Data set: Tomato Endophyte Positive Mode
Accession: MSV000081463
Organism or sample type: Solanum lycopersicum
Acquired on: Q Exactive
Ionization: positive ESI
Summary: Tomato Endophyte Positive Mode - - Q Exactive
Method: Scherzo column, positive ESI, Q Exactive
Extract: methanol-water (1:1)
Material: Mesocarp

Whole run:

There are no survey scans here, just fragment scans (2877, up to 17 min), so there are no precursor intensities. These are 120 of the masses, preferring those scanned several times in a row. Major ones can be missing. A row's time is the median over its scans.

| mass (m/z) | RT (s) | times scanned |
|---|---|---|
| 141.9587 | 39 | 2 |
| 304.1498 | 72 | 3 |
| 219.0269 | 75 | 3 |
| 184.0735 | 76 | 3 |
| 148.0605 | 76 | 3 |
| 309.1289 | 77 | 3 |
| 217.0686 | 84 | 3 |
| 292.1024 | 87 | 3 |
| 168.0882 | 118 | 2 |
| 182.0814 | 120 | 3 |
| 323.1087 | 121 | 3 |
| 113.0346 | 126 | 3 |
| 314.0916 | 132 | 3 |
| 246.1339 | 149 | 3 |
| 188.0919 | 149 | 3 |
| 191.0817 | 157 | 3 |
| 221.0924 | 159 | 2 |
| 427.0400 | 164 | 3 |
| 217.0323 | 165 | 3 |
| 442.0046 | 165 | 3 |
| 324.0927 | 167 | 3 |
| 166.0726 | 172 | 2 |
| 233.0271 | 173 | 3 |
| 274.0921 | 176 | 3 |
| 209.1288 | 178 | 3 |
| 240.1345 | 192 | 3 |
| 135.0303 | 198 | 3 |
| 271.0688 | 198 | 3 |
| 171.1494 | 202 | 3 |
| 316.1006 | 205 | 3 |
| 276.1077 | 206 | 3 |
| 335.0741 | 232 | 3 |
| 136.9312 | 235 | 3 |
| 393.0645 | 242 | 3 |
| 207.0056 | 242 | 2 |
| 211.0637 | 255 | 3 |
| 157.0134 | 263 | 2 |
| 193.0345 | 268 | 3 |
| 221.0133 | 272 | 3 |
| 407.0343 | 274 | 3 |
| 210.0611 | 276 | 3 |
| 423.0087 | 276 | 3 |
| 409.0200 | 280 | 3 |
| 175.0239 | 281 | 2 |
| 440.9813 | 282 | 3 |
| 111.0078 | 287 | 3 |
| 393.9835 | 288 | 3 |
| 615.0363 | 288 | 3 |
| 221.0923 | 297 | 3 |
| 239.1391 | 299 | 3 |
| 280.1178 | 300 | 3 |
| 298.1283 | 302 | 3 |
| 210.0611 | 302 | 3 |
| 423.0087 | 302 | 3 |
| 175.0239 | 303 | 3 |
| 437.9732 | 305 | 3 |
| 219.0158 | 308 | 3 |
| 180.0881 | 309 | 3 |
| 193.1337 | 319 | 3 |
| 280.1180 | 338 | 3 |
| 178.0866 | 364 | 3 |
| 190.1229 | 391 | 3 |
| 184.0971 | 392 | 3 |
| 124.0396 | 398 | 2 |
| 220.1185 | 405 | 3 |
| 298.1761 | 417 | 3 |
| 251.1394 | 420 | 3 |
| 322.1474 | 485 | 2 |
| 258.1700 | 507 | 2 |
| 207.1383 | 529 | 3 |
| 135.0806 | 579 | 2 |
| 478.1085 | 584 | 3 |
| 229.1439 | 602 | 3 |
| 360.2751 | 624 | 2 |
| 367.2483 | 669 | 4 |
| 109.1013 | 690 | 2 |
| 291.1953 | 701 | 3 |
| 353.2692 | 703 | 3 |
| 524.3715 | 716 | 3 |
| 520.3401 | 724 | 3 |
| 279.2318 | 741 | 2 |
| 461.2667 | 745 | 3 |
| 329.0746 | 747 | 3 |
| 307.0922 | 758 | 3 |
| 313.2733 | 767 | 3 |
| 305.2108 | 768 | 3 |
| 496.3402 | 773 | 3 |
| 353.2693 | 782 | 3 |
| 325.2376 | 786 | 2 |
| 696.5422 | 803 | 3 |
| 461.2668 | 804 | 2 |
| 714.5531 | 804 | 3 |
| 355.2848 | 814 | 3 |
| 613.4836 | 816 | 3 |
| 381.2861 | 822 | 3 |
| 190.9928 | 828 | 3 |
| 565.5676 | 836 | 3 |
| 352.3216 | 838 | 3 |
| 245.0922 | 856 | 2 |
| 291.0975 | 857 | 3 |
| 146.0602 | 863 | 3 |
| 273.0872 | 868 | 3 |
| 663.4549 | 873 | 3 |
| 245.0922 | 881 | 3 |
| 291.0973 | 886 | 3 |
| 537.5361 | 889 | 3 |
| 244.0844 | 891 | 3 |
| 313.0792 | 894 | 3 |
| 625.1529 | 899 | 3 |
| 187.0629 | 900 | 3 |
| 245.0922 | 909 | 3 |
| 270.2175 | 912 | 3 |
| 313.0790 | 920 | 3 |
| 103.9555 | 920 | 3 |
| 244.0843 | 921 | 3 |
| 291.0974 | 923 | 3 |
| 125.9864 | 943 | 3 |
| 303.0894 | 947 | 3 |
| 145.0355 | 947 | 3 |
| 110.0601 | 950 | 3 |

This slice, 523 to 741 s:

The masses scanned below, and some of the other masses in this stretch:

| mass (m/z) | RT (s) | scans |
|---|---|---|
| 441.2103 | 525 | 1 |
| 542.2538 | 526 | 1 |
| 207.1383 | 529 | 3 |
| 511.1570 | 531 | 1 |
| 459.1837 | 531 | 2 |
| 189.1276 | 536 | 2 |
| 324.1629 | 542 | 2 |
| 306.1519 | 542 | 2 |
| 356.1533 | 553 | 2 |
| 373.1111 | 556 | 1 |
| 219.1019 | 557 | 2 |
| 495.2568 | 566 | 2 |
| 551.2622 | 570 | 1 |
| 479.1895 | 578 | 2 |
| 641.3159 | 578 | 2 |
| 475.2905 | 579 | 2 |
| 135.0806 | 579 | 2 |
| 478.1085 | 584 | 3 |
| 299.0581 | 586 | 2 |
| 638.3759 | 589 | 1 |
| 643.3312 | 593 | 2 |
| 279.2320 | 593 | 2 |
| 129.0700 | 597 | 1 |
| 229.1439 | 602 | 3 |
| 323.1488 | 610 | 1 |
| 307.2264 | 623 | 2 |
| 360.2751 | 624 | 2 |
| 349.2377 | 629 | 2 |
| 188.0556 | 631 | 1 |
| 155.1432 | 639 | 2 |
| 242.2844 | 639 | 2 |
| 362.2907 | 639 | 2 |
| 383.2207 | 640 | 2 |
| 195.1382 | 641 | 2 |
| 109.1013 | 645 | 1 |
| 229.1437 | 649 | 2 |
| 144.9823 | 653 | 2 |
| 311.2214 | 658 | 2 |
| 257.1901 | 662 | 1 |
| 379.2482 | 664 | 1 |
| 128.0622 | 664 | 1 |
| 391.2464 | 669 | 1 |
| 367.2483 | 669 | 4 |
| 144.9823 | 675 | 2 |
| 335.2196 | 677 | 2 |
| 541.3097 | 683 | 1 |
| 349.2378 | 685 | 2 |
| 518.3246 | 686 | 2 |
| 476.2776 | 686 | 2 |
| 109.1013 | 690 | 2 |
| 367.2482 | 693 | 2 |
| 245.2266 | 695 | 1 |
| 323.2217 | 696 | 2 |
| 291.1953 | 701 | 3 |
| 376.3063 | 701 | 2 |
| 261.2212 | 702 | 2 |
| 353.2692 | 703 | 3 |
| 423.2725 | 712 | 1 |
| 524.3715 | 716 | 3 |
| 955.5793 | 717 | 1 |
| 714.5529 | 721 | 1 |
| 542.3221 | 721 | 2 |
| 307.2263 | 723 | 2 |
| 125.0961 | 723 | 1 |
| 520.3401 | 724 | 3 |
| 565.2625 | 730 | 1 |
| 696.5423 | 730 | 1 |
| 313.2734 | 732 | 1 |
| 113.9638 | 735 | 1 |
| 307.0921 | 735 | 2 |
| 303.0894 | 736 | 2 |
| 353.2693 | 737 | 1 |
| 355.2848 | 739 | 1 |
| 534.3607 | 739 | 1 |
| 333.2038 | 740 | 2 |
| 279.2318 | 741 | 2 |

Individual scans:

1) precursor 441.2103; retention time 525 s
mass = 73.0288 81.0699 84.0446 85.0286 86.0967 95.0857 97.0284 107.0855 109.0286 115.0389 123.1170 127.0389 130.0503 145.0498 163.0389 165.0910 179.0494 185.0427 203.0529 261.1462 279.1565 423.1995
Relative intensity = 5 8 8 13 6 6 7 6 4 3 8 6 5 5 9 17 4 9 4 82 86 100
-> C20H34NaO9+; most likely C20H34O9 as [M+Na]+. No structure assigned.
Peak formulas, by exact mass: m/z 423.1995 C20H32NaO8+ loss of H2O | m/z 279.1565 C14H24NaO4+ | m/z 261.1462 C14H22NaO3+ | m/z 203.0529 C6H12NaO6+ | m/z 185.0427 C6H10NaO5+ | m/z 179.0494 C13H7O+ | m/z 165.0910 C10H13O2+ | m/z 163.0389 C9H7O3+ | m/z 145.0498 C6H9O4+ | m/z 127.0389 C6H7O3+ | m/z 123.1170 C9H15+ | m/z 109.0286 C6H5O2+ | m/z 107.0855 C8H11+ | m/z 97.0284 C5H5O2+ | m/z 95.0857 C7H11+ | m/z 85.0286 C4H5O2+ | m/z 81.0699 C6H9+ | m/z 73.0288 C3H5O2+

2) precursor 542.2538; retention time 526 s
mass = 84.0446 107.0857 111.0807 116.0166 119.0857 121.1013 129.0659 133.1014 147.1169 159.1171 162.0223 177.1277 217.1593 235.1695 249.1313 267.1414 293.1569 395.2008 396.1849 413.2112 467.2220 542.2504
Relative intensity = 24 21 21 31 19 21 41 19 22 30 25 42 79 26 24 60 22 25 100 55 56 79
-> Mass differences fit C2H5NO2 to 467.2220, C5H7NO3 to 413.2112. By mass alone: 159.1171 C12H15+, 147.1169 C11H15+, 133.1014 C10H13+, 129.0659 C5H9N2O2+, 121.1013 C9H13+, 119.0857 C9H11+, 111.0807 C7H11O+, 107.0857 C8H11+, 84.0446 C4H6NO+. Commonly read as 84.0446 (glutamate or glutamine fragment), though other structures fit. Tentative formulas, best first: C25H40N3O8S+, score 0.17. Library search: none. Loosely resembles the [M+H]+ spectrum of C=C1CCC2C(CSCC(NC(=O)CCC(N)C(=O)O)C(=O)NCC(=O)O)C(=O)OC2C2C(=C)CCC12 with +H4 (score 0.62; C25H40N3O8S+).

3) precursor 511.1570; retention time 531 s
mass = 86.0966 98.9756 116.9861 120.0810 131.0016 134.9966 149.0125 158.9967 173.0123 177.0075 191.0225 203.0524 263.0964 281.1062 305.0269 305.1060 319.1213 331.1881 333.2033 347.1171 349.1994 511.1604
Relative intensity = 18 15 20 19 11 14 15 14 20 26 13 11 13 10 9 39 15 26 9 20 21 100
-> By mass alone: 120.0810 C8H10N+, 86.0966 C5H12N+. Commonly read as 120.0810 (phenylalanine immonium), though other structures fit. No confident formula. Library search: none.

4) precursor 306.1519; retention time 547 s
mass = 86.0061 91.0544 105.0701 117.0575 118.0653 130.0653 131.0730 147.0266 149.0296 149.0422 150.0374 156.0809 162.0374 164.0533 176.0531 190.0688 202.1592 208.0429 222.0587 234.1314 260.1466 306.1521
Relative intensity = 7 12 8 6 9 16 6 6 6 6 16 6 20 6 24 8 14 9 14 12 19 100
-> Best ion formula, uncertain: C17H24NO2S+. This ion alone may not settle the call.
Peak formulas, by exact mass: m/z 306.1521 precursor | m/z 260.1466 C16H22NS+ loss of CH2O2 | m/z 234.1314 C14H20NS+ loss of C3H4O2 | m/z 222.0587 C11H12NO2S+ loss of C6H12 | m/z 208.0429 C10H10NO2S+ loss of C7H14 | m/z 202.1592 C14H20N+ | m/z 190.0688 C11H12NS+ | m/z 176.0531 C10H10NS+ | m/z 164.0533 C9H10NS+ | m/z 162.0374 C9H8NS+ | m/z 156.0809 C11H10N+ | m/z 150.0374 C8H8NS+ | m/z 149.0422 C9H9S+ | m/z 149.0296 C8H7NS+• | m/z 147.0266 C9H7S+ | m/z 131.0730 C9H9N+• | m/z 130.0653 C9H8N+ | m/z 118.0653 C8H8N+ | m/z 117.0575 C8H7N+• | m/z 105.0701 C8H9+ | m/z 91.0544 C7H7+ | m/z 86.0061 C3H4NS+

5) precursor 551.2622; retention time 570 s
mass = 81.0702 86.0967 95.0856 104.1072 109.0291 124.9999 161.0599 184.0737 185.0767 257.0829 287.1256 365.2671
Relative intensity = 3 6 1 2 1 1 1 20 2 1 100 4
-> Best ion formula, uncertain: C30H40NaO8+.
Peak formulas, by exact mass: m/z 287.1256 C15H20NaO4+

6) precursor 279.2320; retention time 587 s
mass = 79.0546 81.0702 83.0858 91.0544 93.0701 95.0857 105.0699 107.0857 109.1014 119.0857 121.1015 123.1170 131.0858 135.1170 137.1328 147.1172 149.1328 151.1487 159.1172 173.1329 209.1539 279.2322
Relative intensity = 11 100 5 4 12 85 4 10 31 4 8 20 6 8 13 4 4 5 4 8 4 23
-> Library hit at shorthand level: FA 18:3 | C18H30O2 | [M+H]+. The chain is known only by its carbons and double bonds. Belongs to fatty acid.
Peak formulas, by exact mass: m/z 279.2322 precursor | m/z 209.1539 C13H21O2+ loss of C5H10 | m/z 151.1487 C11H19+ | m/z 149.1328 C11H17+ | m/z 147.1172 C11H15+ | m/z 137.1328 C10H17+ | m/z 135.1170 C10H15+ | m/z 131.0858 C10H11+ | m/z 123.1170 C9H15+ | m/z 121.1015 C9H13+ | m/z 119.0857 C9H11+ | m/z 109.1014 C8H13+ | m/z 107.0857 C8H11+ | m/z 105.0699 C8H9+ | m/z 95.0857 C7H11+ | m/z 93.0701 C7H9+ | m/z 91.0544 C7H7+ | m/z 83.0858 C6H11+ | m/z 81.0702 C6H9+ | m/z 79.0546 C6H7+

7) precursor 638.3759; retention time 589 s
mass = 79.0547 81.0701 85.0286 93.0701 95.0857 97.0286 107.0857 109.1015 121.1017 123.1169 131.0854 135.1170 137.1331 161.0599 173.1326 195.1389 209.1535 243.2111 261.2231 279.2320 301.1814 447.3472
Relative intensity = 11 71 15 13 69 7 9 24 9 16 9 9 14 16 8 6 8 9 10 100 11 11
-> Best ion formula, uncertain: C30H56NO13+.
Peak formulas, by exact mass: m/z 447.3472 C28H47O4+ | m/z 301.1814 C19H25O3+ | m/z 279.2320 C18H31O2+ | m/z 243.2111 C18H27+ | m/z 209.1535 C13H21O2+ | m/z 195.1389 C12H19O2+ | m/z 173.1326 C13H17+ | m/z 161.0599 C10H9O2+ | m/z 137.1331 C10H17+ | m/z 135.1170 C10H15+ | m/z 131.0854 C10H11+ | m/z 123.1169 C9H15+ | m/z 121.1017 C9H13+ | m/z 109.1015 C8H13+ | m/z 107.0857 C8H11+ | m/z 97.0286 C5H5O2+ | m/z 95.0857 C7H11+ | m/z 93.0701 C7H9+ | m/z 85.0286 C4H5O2+ | m/z 81.0701 C6H9+ | m/z 79.0547 C6H7+
Candidates for C30H52O13 [M+NH4]+, with the chance of each: CC(CCCC=CCC=CCCCCCCCC(=O)O)OC1OC(CO)C(O)C(O)C1OC1OC(CO)C(O)C(O)C1O (0.22) | CCCCCC=CCC=CCC(CCCCCC(=O)O)OCC1OC(OC2(CO)OC(CO)C(O)C2O)C(O)C(O)C1O (0.09) | O=C(O)CCCCCCCC=CCC=CCCCCCOC1OC(CO)C(O)C(O)C1OC1OC(CO)C(O)C(O)C1O (0.06) | something else (0.63)

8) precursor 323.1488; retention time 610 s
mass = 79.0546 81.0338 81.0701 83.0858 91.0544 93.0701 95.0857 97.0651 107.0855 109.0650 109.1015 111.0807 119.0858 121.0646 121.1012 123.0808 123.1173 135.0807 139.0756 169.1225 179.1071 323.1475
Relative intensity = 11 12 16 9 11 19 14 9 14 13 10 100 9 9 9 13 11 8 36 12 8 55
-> Best ion formula, uncertain: C17H23O6+. This ion alone may not settle the call.
Peak formulas, by exact mass: m/z 323.1475 precursor | m/z 179.1071 C11H15O2+ | m/z 169.1225 C10H17O2+ | m/z 139.0756 C8H11O2+ | m/z 135.0807 C9H11O+ | m/z 123.1173 C9H15+ | m/z 123.0808 C8H11O+ | m/z 121.1012 C9H13+ | m/z 121.0646 C8H9O+ | m/z 119.0858 C9H11+ | m/z 111.0807 C7H11O+ | m/z 109.1015 C8H13+ | m/z 109.0650 C7H9O+ | m/z 107.0855 C8H11+ | m/z 97.0651 C6H9O+ | m/z 95.0857 C7H11+ | m/z 93.0701 C7H9+ | m/z 91.0544 C7H7+ | m/z 83.0858 C6H11+ | m/z 81.0701 C6H9+ | m/z 81.0338 C5H5O+ | m/z 79.0546 C6H7+

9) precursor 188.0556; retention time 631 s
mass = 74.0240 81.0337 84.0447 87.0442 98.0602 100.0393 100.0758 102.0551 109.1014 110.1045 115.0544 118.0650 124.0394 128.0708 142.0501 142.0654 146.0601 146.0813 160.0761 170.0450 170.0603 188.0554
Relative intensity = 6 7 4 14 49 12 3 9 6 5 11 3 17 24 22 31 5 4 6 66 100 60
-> Best ion formula, uncertain: C7H10NO5+. Possibly formed in the source.
Peak formulas, by exact mass: m/z 188.0554 precursor | m/z 170.0450 C7H8NO4+ loss of H2O | m/z 142.0501 C6H8NO3+ loss of CH2O2 | m/z 124.0394 C6H6NO2+ loss of CH2O2 + H2O | m/z 102.0551 C4H8NO2+ loss of C3H2O3 | m/z 100.0393 C4H6NO2+ loss of C3H4O3 | m/z 98.0602 C5H8NO+ loss of C2H2O4 | m/z 87.0442 C4H7O2+ | m/z 81.0337 C5H5O+ | m/z 74.0240 C2H4NO2+

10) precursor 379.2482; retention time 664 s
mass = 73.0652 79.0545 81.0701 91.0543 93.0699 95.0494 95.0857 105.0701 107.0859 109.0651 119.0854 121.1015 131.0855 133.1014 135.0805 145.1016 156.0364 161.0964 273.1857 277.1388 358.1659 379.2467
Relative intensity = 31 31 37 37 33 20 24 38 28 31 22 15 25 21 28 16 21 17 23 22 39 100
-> C22H35O5+; most likely C22H34O5 as [M+H]+. No structure assigned.
Peak formulas, by exact mass: m/z 379.2467 precursor | m/z 273.1857 C18H25O2+ | m/z 161.0964 C11H13O+ | m/z 145.1016 C11H13+ | m/z 135.0805 C9H11O+ | m/z 133.1014 C10H13+ | m/z 131.0855 C10H11+ | m/z 121.1015 C9H13+ | m/z 119.0854 C9H11+ | m/z 109.0651 C7H9O+ | m/z 107.0859 C8H11+ | m/z 105.0701 C8H9+ | m/z 95.0857 C7H11+ | m/z 95.0494 C6H7O+ | m/z 93.0699 C7H9+ | m/z 91.0543 C7H7+ | m/z 81.0701 C6H9+ | m/z 79.0545 C6H7+ | m/z 73.0652 C4H9O+

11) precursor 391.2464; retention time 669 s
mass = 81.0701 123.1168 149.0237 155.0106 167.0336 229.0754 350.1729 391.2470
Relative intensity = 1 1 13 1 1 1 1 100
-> Best ion formula, uncertain: C21H36NaO5+.
Peak formulas, by exact mass: m/z 391.2470 precursor | m/z 167.0336 C8H7O4+ | m/z 149.0237 C8H5O3+ | m/z 123.1168 C9H15+ | m/z 81.0701 C6H9+

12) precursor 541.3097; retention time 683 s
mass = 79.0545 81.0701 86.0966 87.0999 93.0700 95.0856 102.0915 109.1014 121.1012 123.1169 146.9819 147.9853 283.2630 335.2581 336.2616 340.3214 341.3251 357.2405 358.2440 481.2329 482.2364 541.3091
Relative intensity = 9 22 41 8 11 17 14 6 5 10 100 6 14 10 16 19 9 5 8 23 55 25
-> Best ion formula, uncertain: C26H48NNaO7P+. What was isolated is the M+1 isotope of that ion.

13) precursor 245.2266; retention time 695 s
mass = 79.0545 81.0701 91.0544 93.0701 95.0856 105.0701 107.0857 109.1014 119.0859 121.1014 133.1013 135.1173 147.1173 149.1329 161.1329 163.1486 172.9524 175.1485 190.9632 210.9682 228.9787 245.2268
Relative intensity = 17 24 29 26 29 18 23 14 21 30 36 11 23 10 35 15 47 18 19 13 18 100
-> Composition C18H29+; not identified further.
Peak formulas, by exact mass: m/z 245.2268 precursor | m/z 175.1485 C13H19+ loss of C5H10 | m/z 163.1486 C12H19+ loss of C6H10 | m/z 161.1329 C12H17+ loss of C6H12 | m/z 149.1329 C11H17+ loss of C7H12 | m/z 147.1173 C11H15+ loss of C7H14 | m/z 135.1173 C10H15+ | m/z 133.1013 C10H13+ | m/z 121.1014 C9H13+ | m/z 119.0859 C9H11+ | m/z 109.1014 C8H13+ | m/z 107.0857 C8H11+ | m/z 105.0701 C8H9+ | m/z 95.0856 C7H11+ | m/z 93.0701 C7H9+ | m/z 91.0544 C7H7+ | m/z 81.0701 C6H9+ | m/z 79.0545 C6H7+
Candidates for C18H30O [M+H-H2O]+, with the chance of each: octadeca-7,9,12,15-tetraen-6-ol, CCC=CCC=CCC=CC=CC(O)CCCCC (0.25) | octadeca-3,6,10,12-tetraen-9-ol, CCC=CCC=CCC(O)C=CC=CCCCCC (0.06) | octadeca-4,6,9,12-tetraen-3-ol, CCCCCC=CCC=CCC=CC=CC(O)CC (0.04) | something else (0.65)

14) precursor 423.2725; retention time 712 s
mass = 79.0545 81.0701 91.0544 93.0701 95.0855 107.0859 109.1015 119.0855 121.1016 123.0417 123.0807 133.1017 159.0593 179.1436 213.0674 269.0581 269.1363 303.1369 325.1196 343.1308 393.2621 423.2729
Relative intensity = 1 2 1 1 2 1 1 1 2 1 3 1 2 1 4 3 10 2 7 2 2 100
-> Best ion formula, uncertain: C24H39O6+. A better scan would help confirm this.

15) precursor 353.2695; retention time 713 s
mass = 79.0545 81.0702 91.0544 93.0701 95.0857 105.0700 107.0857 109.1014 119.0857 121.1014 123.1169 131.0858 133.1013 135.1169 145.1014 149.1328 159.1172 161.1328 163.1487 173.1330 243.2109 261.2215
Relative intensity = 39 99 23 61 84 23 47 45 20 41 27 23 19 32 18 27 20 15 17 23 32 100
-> A weak lead: MG 18:3, C21H36O4, [M+H]+.
Peak formulas, by exact mass: m/z 261.2215 C18H29O+ loss of C3H8O3 | m/z 243.2109 C18H27+ | m/z 173.1330 C13H17+ | m/z 163.1487 C12H19+ | m/z 161.1328 C12H17+ | m/z 159.1172 C12H15+ | m/z 149.1328 C11H17+ | m/z 145.1014 C11H13+ | m/z 135.1169 C10H15+ | m/z 133.1013 C10H13+ | m/z 131.0858 C10H11+ | m/z 123.1169 C9H15+ | m/z 121.1014 C9H13+ | m/z 119.0857 C9H11+ | m/z 109.1014 C8H13+ | m/z 107.0857 C8H11+ | m/z 105.0700 C8H9+ | m/z 95.0857 C7H11+ | m/z 93.0701 C7H9+ | m/z 91.0544 C7H7+ | m/z 81.0702 C6H9+ | m/z 79.0545 C6H7+

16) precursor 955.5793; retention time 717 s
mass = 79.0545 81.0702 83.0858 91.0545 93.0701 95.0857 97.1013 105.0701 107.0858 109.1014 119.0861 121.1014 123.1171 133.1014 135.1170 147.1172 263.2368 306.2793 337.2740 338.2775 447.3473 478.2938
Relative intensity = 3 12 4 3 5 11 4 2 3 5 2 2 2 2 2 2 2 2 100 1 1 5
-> Best ion formula, uncertain: C46H89N2O14P2+. Likely class: Glycerophospholipids.
Peak formulas, by exact mass: m/z 337.2740 C21H37O3+ | m/z 109.1014 C8H13+ | m/z 95.0857 C7H11+ | m/z 93.0701 C7H9+ | m/z 83.0858 C6H11+ | m/z 81.0702 C6H9+

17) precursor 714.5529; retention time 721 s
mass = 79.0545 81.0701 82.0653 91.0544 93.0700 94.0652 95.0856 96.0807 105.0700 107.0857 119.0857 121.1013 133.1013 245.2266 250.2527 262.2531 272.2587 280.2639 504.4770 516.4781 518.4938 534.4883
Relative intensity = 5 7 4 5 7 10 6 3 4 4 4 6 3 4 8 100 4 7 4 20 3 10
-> A weak lead: HexCer 34:2;O3, C40H75NO9, [M+H]+.
Peak formulas, by exact mass: m/z 534.4883 C34H64NO3+ | m/z 516.4781 C34H62NO2+ | m/z 504.4770 C33H62NO2+ | m/z 280.2639 C18H34NO+ | m/z 262.2531 C18H32N+ | m/z 250.2527 C17H32N+ | m/z 121.1013 C9H13+ | m/z 105.0700 C8H9+ | m/z 95.0856 C7H11+ | m/z 94.0652 C6H8N+ | m/z 93.0700 C7H9+ | m/z 91.0544 C7H7+ | m/z 82.0653 C5H8N+ | m/z 81.0701 C6H9+ | m/z 79.0545 C6H7+

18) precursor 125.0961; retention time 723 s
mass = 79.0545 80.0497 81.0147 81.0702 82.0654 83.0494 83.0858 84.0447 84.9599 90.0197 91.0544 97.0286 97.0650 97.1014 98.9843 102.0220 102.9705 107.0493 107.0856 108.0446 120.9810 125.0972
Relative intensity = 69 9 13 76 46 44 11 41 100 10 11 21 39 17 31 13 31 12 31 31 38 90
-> C8H13O+; most likely C8H12O as [M+H]+. No structure assigned.

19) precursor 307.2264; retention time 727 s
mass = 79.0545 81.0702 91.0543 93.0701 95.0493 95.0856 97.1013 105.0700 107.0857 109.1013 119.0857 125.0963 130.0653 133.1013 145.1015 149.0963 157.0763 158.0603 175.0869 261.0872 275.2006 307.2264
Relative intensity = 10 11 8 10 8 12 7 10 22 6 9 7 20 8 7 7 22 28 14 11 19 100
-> Composition C19H31O3+; not identified further.
Peak formulas, by exact mass: m/z 307.2264 precursor | m/z 275.2006 C18H27O2+ loss of CH4O | m/z 149.0963 C10H13O+ | m/z 145.1015 C11H13+ | m/z 133.1013 C10H13+ | m/z 125.0963 C8H13O+ | m/z 119.0857 C9H11+ | m/z 109.1013 C8H13+ | m/z 107.0857 C8H11+ | m/z 105.0700 C8H9+ | m/z 97.1013 C7H13+ | m/z 95.0856 C7H11+ | m/z 95.0493 C6H7O+ | m/z 93.0701 C7H9+ | m/z 91.0543 C7H7+ | m/z 81.0702 C6H9+ | m/z 79.0545 C6H7+

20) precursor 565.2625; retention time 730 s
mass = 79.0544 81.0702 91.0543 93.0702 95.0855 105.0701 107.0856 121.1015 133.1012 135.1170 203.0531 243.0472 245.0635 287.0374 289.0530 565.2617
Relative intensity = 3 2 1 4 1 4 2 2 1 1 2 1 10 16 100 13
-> Tentative formulas, best first: C27H42NaO11+, score 0.59. The first would be C27H42O11 as [M+Na]+. Under C27H42NaO11+: fragment formulas: 289.0530 C9H14NaO9+, 287.0374 C9H12NaO9+, 245.0635 C8H14NaO7+, 105.0701 C8H9+. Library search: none.

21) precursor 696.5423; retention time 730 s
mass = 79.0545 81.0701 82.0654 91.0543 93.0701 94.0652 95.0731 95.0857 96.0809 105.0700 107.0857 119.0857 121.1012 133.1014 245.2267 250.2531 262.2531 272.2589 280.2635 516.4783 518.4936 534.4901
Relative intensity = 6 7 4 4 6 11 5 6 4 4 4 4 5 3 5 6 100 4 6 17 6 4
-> A weak lead: HexCer 34:3;O2, C40H73NO8, [M+H]+.
Peak formulas, by exact mass: m/z 534.4901 C34H64NO3+ | m/z 518.4936 C34H64NO2+ | m/z 516.4783 C34H62NO2+ | m/z 280.2635 C18H34NO+ | m/z 272.2589 C16H34NO2+ | m/z 262.2531 C18H32N+ | m/z 250.2531 C17H32N+ | m/z 245.2267 C18H29+ | m/z 121.1012 C9H13+ | m/z 119.0857 C9H11+ | m/z 96.0809 C6H10N+ | m/z 95.0857 C7H11+ | m/z 94.0652 C6H8N+ | m/z 93.0701 C7H9+ | m/z 91.0543 C7H7+ | m/z 81.0701 C6H9+ | m/z 79.0545 C6H7+

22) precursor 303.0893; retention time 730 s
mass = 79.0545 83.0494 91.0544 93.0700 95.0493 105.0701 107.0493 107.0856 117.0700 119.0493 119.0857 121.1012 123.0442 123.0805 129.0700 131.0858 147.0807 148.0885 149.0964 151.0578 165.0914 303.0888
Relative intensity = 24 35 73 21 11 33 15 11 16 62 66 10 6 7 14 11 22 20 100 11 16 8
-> Tentative formulas, best first: C13H19O6S+, score 0.79; C16H16ClN2O2+, score 0.18. The first would be C13H18O6S as [M+H]+. Under C13H19O6S+: fragments: 165.0914 C10H13O2+, 151.0578 C9H11S+, 149.0964 C10H13O+, 147.0807 C10H11O+, 131.0858 C10H11+, 129.0700 C10H9+, 123.0805 C8H11O+, 123.0442 C7H7O2+, 121.1012 C9H13+, 119.0857 C9H11+, 119.0493 C8H7O+, 117.0700 C9H9+, 107.0856 C8H11+, 107.0493 C7H7O+, 105.0701 C8H9+, 95.0493 C6H7O+, 93.0700 C7H9+, 91.0544 C7H7+, 83.0494 C5H7O+, 79.0545 C6H7+. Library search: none.

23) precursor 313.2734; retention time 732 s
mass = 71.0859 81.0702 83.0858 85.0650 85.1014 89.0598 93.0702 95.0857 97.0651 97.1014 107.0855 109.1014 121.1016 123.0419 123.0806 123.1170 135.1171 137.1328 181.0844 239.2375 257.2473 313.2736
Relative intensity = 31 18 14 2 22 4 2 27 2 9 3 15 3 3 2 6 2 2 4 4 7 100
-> Likely the lipid MG 16:0 (C19H38O4, [M+H-H2O]+).
Peak formulas, by exact mass: m/z 313.2736 precursor | m/z 257.2473 C16H33O2+ loss of C3H4O | m/z 239.2375 C16H31O+ loss of C3H6O2 | m/z 137.1328 C10H17+ | m/z 135.1171 C10H15+ | m/z 123.1170 C9H15+ | m/z 123.0806 C8H11O+ | m/z 121.1016 C9H13+ | m/z 109.1014 C8H13+ | m/z 107.0855 C8H11+ | m/z 97.1014 C7H13+ | m/z 97.0651 C6H9O+ | m/z 95.0857 C7H11+ | m/z 93.0702 C7H9+ | m/z 85.1014 C6H13+ | m/z 85.0650 C5H9O+ | m/z 83.0858 C6H11+ | m/z 81.0702 C6H9+ | m/z 71.0859 C5H11+

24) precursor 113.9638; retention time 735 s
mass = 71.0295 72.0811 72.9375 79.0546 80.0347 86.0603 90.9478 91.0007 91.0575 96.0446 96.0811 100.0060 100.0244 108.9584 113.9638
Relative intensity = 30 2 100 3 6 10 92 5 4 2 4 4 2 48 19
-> Likely iron adduct ion: FeC2H4NO+.

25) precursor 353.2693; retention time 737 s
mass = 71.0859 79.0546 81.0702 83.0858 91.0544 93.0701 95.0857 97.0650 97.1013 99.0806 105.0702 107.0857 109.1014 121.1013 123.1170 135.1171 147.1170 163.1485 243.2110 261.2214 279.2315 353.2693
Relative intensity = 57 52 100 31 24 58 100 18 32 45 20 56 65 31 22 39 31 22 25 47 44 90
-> A weak lead: MG 18:2;O, C21H38O5, [M+H-H2O]+.
Peak formulas, by exact mass: m/z 353.2693 precursor | m/z 279.2315 C18H31O2+ loss of C3H6O2 | m/z 261.2214 C18H29O+ loss of C3H8O3 | m/z 243.2110 C18H27+ | m/z 163.1485 C12H19+ | m/z 147.1170 C11H15+ | m/z 135.1171 C10H15+ | m/z 123.1170 C9H15+ | m/z 121.1013 C9H13+ | m/z 109.1014 C8H13+ | m/z 107.0857 C8H11+ | m/z 105.0702 C8H9+ | m/z 99.0806 C6H11O+ | m/z 97.1013 C7H13+ | m/z 97.0650 C6H9O+ | m/z 95.0857 C7H11+ | m/z 93.0701 C7H9+ | m/z 91.0544 C7H7+ | m/z 83.0858 C6H11+ | m/z 81.0702 C6H9+ | m/z 79.0546 C6H7+ | m/z 71.0859 C5H11+

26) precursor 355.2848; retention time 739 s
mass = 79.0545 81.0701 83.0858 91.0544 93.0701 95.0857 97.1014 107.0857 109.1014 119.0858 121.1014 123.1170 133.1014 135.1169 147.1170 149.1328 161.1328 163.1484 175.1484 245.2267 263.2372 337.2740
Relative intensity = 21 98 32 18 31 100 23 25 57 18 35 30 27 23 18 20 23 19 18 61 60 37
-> C21H39O4+; most likely C21H38O4 as [M+H]+. No structure assigned.
Peak formulas, by exact mass: m/z 337.2740 C21H37O3+ loss of H2O | m/z 263.2372 C18H31O+ loss of C3H8O3 | m/z 245.2267 C18H29+ | m/z 175.1484 C13H19+ | m/z 163.1484 C12H19+ | m/z 161.1328 C12H17+ | m/z 149.1328 C11H17+ | m/z 147.1170 C11H15+ | m/z 135.1169 C10H15+ | m/z 133.1014 C10H13+ | m/z 123.1170 C9H15+ | m/z 121.1014 C9H13+ | m/z 119.0858 C9H11+ | m/z 109.1014 C8H13+ | m/z 107.0857 C8H11+ | m/z 97.1014 C7H13+ | m/z 95.0857 C7H11+ | m/z 93.0701 C7H9+ | m/z 91.0544 C7H7+ | m/z 83.0858 C6H11+ | m/z 81.0701 C6H9+ | m/z 79.0545 C6H7+

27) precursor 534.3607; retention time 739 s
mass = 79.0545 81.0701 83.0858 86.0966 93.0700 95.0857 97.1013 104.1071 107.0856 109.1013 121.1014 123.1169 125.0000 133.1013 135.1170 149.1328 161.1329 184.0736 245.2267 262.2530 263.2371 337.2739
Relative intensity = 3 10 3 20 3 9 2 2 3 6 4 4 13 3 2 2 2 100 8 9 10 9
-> By mass alone: 109.1013 C8H13+, 95.0857 C7H11+, 86.0966 C5H12N+, 81.0701 C6H9+. Tentative formulas, best first: C34H48NO4+, score 0.10. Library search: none.

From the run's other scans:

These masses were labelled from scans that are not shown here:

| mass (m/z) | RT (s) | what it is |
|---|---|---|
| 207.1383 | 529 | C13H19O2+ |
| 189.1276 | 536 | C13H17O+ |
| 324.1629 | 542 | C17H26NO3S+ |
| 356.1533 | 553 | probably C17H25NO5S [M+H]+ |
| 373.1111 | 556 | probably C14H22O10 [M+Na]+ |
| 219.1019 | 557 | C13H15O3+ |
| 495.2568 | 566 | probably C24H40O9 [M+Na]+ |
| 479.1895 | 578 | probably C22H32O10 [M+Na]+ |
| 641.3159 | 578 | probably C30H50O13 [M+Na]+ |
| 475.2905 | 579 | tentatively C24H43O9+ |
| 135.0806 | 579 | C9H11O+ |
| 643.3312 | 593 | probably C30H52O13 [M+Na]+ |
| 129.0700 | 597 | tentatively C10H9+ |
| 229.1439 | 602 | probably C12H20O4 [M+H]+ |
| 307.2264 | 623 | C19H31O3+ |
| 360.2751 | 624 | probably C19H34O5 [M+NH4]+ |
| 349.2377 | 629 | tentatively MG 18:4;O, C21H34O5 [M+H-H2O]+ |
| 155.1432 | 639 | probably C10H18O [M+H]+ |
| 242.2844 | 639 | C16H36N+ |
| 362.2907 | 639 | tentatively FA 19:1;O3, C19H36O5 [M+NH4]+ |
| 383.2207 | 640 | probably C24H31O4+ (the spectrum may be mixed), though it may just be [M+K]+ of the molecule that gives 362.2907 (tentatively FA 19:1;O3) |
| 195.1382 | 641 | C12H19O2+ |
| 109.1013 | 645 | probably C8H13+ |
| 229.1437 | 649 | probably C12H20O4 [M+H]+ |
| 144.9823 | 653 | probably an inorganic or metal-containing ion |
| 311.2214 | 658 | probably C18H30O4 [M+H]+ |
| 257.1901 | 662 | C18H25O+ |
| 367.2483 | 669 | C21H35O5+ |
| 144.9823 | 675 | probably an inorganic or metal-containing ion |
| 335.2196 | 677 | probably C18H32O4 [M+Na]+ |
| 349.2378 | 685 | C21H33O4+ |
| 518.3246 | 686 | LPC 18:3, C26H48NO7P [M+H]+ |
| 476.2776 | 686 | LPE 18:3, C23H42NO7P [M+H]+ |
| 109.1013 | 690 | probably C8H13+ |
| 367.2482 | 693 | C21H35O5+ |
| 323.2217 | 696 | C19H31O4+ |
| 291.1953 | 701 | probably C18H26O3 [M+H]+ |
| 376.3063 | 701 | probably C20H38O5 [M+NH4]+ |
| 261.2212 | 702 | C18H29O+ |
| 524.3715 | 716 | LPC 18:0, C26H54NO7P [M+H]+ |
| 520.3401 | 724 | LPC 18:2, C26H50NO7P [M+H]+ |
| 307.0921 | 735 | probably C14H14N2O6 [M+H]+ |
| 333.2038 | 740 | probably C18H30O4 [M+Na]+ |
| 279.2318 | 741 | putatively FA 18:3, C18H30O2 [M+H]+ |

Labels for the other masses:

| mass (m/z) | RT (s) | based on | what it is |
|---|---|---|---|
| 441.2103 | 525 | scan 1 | probably C20H34O9 [M+Na]+ |
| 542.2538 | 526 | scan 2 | no label |
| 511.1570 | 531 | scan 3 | no label |
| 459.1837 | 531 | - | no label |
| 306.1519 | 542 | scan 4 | tentatively C17H24NO2S+ |
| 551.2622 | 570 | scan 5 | tentatively C30H40NaO8+ |
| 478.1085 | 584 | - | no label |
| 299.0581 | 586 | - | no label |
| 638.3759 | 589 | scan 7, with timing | probably [M+NH4]+ of the molecule that gives 643.3312 (C30H52O13) |
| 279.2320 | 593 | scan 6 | putatively FA 18:3, C18H30O2 [M+H]+ |
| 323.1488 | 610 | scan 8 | tentatively C17H23O6+ |
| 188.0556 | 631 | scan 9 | tentatively C7H10NO5+ |
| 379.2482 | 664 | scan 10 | probably C22H34O5 [M+H]+ |
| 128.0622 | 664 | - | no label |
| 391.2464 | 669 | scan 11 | tentatively C21H36NaO5+ |
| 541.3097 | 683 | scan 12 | perhaps an isotope peak of C26H48NNaO7P+ |
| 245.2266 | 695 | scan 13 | C18H29+ |
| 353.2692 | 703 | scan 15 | tentatively MG 18:3, C21H36O4 [M+H]+ |
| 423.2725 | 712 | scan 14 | tentatively C24H39O6+ |
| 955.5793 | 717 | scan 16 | tentatively C46H89N2O14P2+ |
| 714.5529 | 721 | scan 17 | tentatively HexCer 34:2;O3, C40H75NO9 [M+H]+ |
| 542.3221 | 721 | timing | probably [M+Na]+ of the molecule that gives 520.3401 (LPC 18:2) |
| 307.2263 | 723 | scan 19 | C19H31O3+ |
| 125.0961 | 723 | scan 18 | probably C8H12O [M+H]+ |
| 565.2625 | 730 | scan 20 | no label |
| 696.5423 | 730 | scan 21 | tentatively HexCer 34:3;O2, C40H73NO8 [M+H]+ |
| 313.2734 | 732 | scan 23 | likely MG 16:0, C19H38O4 [M+H-H2O]+ |
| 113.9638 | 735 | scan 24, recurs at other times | probably an iron adduct ion (perhaps background, or a peak's tail) |
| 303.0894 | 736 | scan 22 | no label |
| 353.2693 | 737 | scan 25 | tentatively MG 18:2;O, C21H38O5 [M+H-H2O]+ |
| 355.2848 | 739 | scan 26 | probably C21H38O4 [M+H]+ |
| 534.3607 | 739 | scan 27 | no label |

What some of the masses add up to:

- At 593 s, 2 masses probably come from one molecule, C30H52O13: 643.3312 [M+Na]+ and 638.3759 [M+NH4]+.
- At 724 s, 2 masses probably come from one molecule, LPC 18:2 (C26H50NO7P): 520.3401 [M+H]+ and 542.3221 [M+Na]+.